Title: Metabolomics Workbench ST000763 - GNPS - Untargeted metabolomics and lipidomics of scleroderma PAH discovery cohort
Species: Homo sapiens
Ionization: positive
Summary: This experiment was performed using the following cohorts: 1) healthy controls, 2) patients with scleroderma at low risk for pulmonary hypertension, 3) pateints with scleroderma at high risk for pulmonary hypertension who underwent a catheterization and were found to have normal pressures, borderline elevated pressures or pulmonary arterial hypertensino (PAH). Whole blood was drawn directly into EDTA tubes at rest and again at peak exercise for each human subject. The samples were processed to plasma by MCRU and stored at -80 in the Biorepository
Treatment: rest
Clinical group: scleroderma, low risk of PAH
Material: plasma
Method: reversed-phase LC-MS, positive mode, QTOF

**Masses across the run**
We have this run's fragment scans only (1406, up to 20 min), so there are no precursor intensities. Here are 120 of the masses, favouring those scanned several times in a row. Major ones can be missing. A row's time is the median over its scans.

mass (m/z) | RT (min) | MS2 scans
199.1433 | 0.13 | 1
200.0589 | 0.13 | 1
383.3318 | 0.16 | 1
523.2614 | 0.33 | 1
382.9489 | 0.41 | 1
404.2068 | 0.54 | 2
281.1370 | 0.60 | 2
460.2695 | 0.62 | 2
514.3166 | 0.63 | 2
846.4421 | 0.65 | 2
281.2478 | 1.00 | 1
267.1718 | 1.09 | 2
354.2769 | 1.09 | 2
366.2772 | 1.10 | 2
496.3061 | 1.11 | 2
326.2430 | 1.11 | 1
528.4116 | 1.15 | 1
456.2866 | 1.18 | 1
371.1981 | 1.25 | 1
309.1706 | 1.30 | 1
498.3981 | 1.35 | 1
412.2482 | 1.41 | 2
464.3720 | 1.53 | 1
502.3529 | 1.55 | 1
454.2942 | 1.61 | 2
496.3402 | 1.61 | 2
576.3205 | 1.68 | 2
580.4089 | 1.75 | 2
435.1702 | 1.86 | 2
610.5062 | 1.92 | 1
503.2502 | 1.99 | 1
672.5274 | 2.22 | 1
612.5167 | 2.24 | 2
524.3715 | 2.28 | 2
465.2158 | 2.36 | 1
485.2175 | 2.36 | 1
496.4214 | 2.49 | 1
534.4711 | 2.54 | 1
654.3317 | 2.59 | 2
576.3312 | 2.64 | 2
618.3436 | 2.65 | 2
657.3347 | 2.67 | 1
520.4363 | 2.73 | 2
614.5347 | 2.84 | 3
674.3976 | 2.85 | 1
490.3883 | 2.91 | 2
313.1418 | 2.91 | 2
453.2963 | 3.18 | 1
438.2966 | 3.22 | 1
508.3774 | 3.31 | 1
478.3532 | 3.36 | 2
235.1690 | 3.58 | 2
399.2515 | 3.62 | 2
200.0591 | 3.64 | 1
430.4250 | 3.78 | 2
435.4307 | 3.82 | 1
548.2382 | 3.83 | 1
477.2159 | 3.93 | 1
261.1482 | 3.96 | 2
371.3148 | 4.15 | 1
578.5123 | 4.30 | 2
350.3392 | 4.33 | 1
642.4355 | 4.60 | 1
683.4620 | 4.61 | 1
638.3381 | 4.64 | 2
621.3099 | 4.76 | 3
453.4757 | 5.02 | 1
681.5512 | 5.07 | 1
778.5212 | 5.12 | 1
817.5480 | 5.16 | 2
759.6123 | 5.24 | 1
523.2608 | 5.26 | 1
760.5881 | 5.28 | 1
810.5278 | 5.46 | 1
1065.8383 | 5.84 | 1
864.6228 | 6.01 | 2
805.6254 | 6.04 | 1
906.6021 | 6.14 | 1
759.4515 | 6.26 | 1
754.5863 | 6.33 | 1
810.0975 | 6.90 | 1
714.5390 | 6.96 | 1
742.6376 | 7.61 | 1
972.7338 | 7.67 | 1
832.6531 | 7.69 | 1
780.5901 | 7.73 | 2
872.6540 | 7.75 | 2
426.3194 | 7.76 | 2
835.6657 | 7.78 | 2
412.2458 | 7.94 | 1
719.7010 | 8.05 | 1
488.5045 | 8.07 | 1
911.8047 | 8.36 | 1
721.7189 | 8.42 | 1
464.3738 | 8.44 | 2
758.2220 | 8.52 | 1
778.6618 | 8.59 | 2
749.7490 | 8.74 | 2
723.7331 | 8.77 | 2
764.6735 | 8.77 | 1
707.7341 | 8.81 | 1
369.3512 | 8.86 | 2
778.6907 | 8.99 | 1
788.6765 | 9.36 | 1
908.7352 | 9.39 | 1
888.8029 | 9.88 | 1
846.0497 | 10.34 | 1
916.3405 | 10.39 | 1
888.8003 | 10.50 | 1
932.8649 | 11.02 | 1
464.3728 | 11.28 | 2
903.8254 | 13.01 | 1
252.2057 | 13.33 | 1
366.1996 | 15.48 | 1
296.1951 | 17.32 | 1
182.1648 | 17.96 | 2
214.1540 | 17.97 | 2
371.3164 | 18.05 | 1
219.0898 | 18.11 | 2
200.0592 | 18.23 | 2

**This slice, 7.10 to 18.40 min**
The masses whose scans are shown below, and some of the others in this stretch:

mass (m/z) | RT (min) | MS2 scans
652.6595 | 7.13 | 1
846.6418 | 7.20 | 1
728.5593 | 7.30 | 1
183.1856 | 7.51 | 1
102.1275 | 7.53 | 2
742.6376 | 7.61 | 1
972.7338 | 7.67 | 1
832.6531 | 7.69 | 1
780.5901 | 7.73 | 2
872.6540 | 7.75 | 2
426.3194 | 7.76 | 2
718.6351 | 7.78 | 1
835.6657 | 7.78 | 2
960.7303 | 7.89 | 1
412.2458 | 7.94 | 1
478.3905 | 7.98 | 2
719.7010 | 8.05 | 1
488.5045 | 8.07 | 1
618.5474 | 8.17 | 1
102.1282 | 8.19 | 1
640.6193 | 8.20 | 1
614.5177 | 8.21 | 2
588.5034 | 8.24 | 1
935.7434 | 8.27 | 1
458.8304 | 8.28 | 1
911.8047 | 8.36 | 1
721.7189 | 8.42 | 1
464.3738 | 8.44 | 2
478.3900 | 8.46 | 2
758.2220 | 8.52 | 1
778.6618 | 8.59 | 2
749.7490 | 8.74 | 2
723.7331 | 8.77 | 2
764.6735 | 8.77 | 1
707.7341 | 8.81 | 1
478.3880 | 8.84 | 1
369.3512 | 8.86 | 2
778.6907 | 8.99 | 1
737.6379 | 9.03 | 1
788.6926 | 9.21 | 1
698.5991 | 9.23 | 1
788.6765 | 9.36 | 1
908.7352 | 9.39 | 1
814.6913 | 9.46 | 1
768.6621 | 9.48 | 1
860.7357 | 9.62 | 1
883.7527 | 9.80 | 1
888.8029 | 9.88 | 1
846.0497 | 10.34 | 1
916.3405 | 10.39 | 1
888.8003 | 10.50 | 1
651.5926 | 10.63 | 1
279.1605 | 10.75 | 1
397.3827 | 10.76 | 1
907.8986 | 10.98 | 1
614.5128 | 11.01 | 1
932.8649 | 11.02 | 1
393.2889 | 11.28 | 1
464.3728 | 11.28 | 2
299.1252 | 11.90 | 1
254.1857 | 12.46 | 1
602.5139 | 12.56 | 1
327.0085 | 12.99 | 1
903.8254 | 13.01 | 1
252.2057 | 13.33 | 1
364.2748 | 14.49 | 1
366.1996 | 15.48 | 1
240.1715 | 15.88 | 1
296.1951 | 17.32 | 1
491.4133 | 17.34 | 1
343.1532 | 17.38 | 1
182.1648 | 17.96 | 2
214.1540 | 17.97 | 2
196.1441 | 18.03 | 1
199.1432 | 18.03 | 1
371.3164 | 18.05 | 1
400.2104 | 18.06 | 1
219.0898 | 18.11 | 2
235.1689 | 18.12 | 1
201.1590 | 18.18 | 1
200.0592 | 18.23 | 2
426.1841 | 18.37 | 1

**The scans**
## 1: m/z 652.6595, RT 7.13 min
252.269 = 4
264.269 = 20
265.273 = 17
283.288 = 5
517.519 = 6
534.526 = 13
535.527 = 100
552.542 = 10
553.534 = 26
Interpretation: Likely inorganic or metal-containing ion. Confidence 0.80.

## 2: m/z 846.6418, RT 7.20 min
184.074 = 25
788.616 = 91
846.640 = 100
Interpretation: Tentative composition C50H89NO7P+. A better scan would help confirm this.

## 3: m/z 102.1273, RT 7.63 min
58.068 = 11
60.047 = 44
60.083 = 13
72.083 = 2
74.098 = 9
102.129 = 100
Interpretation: Tentative composition C6H16N+.

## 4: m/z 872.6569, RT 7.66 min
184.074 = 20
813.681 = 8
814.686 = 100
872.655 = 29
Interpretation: Tentative composition C50H92NNaO7P+. Much of the strong signal is not assigned to this ion.

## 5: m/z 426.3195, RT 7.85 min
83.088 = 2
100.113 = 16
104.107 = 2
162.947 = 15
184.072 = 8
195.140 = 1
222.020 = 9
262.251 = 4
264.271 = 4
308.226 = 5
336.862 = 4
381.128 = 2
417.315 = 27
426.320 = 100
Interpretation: Low-mass fragments fit 104.107 C5H14NO+, 100.113 C6H14N+.

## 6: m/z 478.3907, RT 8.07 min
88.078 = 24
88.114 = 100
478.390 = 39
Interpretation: Tentative composition C29H52NO4+. A better scan would help confirm this. Much of the strong signal is not assigned to this ion.

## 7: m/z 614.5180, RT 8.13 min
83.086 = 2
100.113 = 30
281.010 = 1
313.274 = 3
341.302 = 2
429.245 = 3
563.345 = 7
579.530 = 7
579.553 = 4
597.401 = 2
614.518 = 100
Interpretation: Low-mass fragments fit 100.113 C6H14N+, 83.086 C6H11+.

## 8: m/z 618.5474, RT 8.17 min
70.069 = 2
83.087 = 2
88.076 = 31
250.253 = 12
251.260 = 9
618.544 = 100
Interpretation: Tentative formulas, best first: C39H72NO4+ 0.60. Under C39H72NO4+: assigned ions: 250.253 C17H32N+, 83.087 C6H11+.

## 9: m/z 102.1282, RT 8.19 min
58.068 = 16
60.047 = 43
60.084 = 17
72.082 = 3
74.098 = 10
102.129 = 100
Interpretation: Tentative composition C6H16N+.

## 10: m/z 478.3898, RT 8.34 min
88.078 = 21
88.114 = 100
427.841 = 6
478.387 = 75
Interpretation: Tentative composition C29H52NO4+. A better scan would help confirm this.

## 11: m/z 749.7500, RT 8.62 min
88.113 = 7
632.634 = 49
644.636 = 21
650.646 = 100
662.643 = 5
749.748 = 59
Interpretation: Tentative formulas, best first: C48H97N2O3+ 0.21.

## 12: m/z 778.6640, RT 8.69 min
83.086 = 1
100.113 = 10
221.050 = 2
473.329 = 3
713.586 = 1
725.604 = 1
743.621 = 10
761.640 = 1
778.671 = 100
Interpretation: Low-mass fragments fit 100.113 C6H14N+, 83.086 C6H11+.

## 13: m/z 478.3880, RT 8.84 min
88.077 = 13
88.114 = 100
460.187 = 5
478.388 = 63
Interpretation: Tentative composition C29H52NO4+. A better scan would help confirm this. Much of the strong signal is not assigned to this ion.

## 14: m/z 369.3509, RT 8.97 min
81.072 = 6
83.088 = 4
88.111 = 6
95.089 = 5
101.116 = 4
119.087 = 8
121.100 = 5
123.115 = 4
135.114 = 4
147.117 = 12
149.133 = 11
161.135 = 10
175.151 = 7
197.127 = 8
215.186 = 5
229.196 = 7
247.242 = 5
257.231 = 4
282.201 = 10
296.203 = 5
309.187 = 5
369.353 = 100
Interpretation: Composition C27H45+; not identified further.

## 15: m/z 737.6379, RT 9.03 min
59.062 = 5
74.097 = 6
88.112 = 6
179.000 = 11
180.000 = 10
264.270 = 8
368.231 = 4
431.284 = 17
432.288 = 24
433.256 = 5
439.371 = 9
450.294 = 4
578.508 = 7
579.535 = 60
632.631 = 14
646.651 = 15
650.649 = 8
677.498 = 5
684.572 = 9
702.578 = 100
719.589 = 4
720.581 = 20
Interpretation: Low-mass fragments fit 88.112 C5H14N+, 74.097 C4H12N+.

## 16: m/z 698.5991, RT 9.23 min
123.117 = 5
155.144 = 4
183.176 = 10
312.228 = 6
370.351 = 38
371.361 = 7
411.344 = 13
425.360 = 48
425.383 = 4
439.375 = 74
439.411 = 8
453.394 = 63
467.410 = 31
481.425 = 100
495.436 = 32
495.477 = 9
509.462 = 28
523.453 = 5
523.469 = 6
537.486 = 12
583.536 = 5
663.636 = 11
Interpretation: Tentative composition C45H78NO4+. Confidence 0.84. Class: Steroids and steroid derivatives. What was isolated is the M+2 isotope of that ion.

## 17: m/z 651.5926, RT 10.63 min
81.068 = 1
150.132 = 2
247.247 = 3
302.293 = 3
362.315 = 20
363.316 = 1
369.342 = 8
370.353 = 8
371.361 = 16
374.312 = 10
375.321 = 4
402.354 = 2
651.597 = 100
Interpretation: Tentative composition C45H77O2+. What was isolated is the M+2 isotope of that ion.

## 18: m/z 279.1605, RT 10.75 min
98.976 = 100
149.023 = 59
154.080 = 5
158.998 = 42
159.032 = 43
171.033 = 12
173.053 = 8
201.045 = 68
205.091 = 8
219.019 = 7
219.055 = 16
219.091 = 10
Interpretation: Reads as calcium adduct ion (CaC10H27N2O4+). Confidence 0.73.

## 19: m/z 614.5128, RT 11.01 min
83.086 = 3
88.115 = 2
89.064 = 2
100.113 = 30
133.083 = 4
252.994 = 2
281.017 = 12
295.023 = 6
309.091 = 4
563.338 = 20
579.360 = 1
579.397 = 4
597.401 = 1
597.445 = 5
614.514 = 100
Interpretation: Low-mass fragments fit 100.113 C6H14N+, 83.086 C6H11+.

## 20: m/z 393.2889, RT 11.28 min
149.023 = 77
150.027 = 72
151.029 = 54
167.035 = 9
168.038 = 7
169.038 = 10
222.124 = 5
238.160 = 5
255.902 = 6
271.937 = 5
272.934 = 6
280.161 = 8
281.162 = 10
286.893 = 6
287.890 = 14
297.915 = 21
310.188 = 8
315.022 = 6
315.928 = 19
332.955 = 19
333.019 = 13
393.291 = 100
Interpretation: Unassigned.

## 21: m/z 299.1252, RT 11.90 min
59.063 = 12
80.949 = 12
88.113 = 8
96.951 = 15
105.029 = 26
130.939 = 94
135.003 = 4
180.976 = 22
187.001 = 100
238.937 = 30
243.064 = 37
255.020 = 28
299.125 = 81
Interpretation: Precursor loses C4H8 to 243.064. Low-mass fragments fit 88.113 C5H14N+.

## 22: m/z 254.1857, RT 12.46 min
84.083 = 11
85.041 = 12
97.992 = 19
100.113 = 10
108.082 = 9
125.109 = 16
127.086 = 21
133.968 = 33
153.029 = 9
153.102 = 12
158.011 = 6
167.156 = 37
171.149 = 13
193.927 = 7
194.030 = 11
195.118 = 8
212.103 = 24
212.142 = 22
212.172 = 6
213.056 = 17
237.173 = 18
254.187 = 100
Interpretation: Low-mass fragments fit 125.109 C7H13N2+, 100.113 C6H14N+.

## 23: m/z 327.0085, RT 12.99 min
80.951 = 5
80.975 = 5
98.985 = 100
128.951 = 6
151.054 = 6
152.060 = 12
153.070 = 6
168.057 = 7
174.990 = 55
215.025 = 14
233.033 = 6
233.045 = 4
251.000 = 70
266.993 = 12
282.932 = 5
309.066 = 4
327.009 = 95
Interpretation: Tentative composition C9H19Cl3O4P+. This spectrum alone may not be enough to confirm it.

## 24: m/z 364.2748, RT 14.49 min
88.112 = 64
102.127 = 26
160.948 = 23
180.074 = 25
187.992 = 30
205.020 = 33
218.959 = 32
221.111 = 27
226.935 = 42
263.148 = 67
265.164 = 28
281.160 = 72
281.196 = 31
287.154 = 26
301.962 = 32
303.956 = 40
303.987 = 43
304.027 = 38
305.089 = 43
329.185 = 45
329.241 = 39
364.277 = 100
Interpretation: Low-mass fragments fit 102.127 C6H16N+, 88.112 C5H14N+.

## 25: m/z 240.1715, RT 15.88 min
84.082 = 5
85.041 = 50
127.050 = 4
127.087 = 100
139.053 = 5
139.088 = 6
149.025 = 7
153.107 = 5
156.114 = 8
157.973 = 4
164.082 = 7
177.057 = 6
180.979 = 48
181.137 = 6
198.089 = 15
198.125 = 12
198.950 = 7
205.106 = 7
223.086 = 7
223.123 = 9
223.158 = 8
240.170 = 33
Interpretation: Precursor loses C3H6 to 198.125. Low-mass fragments fit 85.041 C3H5N2O+, 84.082 C5H10N+.

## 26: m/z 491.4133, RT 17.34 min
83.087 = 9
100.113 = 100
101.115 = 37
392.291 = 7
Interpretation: Low-mass fragments fit 100.113 C6H14N+, 83.087 C6H11+.

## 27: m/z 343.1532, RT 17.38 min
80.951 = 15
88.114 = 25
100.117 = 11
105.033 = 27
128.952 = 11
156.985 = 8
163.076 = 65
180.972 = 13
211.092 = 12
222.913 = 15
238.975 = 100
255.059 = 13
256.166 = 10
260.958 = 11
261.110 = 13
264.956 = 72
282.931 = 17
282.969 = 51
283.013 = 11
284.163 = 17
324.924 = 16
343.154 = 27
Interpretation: Tentative composition C20H23O5+. Much of the strong signal is not assigned to this ion.

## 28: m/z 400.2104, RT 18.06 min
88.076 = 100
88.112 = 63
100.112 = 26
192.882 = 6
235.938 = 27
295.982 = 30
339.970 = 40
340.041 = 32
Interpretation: Low-mass fragments fit 100.112 C6H14N+, 88.112 C5H14N+, 88.076 C4H10NO+.

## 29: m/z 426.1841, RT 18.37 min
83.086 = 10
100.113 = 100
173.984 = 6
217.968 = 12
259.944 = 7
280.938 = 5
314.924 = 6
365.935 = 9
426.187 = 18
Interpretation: Low-mass fragments fit 100.113 C6H14N+, 83.086 C6H11+.

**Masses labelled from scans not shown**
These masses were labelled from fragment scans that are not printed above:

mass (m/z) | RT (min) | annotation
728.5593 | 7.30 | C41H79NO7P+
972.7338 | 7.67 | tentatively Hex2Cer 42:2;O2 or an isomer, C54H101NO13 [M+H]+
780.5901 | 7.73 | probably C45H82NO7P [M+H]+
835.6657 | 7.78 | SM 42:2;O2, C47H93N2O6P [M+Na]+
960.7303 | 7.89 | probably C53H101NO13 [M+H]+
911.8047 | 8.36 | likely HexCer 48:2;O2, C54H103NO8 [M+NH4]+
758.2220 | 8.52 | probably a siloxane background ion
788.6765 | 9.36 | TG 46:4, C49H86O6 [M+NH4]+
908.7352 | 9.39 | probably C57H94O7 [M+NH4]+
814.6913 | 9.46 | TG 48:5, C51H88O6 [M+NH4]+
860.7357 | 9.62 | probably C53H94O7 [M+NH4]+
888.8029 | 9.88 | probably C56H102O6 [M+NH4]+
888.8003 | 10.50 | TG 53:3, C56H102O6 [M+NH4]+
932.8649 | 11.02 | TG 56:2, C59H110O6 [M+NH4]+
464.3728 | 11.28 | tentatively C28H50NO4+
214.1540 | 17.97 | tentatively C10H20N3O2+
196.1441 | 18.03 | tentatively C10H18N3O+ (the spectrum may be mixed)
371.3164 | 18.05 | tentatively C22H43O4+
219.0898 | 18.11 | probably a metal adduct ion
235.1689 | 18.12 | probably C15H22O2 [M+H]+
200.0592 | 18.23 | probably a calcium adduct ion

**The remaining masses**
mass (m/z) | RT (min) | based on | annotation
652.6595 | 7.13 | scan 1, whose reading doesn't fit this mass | no label
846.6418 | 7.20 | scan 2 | tentatively C50H89NO7P+
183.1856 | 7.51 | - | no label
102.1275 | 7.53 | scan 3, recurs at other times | tentatively C6H16N+ (perhaps background, or a peak's tail)
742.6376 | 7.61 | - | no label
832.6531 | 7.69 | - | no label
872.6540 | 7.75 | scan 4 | tentatively C50H92NNaO7P+ (the spectrum may be mixed)
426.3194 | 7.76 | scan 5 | no label
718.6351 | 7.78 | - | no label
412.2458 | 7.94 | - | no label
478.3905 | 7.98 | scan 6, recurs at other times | tentatively C29H52NO4+ (the spectrum may be mixed) (perhaps background, or a peak's tail)
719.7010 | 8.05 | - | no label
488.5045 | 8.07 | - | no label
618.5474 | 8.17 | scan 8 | no label
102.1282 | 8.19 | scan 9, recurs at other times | tentatively C6H16N+ (perhaps background, or a peak's tail)
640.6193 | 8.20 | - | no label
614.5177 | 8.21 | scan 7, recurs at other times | no label (perhaps background, or a peak's tail)
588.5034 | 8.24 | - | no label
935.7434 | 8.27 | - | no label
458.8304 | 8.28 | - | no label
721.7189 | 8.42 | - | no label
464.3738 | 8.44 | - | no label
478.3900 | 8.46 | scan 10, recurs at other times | tentatively C29H52NO4+ (perhaps background, or a peak's tail)
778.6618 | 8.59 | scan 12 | no label
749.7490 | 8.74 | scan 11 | no label
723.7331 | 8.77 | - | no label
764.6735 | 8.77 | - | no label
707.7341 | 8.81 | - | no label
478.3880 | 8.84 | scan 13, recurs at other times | tentatively C29H52NO4+ (the spectrum may be mixed) (perhaps background, or a peak's tail)
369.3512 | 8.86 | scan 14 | probably C27H45+
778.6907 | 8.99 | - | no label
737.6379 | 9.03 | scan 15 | no label
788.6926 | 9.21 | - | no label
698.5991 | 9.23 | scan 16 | perhaps an isotope peak of C45H78NO4+
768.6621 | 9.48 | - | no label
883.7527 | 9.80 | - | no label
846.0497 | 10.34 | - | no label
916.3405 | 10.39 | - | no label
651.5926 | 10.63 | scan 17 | perhaps an isotope peak of C45H77O2+
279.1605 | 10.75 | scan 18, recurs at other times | probably a calcium adduct ion (perhaps background, or a peak's tail)
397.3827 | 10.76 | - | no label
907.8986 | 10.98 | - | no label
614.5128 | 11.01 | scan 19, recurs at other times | no label (perhaps background, or a peak's tail)
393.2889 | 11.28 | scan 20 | no label
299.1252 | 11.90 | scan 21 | no label
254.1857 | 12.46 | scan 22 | no label
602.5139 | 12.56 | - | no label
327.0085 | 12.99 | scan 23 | tentatively C9H19Cl3O4P+
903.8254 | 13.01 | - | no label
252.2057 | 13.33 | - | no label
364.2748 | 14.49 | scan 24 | no label
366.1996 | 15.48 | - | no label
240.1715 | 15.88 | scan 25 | no label
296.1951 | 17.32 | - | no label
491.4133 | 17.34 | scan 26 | no label
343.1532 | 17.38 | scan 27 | tentatively C20H23O5+ (the spectrum may be mixed)
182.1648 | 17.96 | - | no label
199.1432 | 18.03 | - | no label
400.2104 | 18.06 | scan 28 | no label
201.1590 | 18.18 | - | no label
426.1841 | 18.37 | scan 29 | no label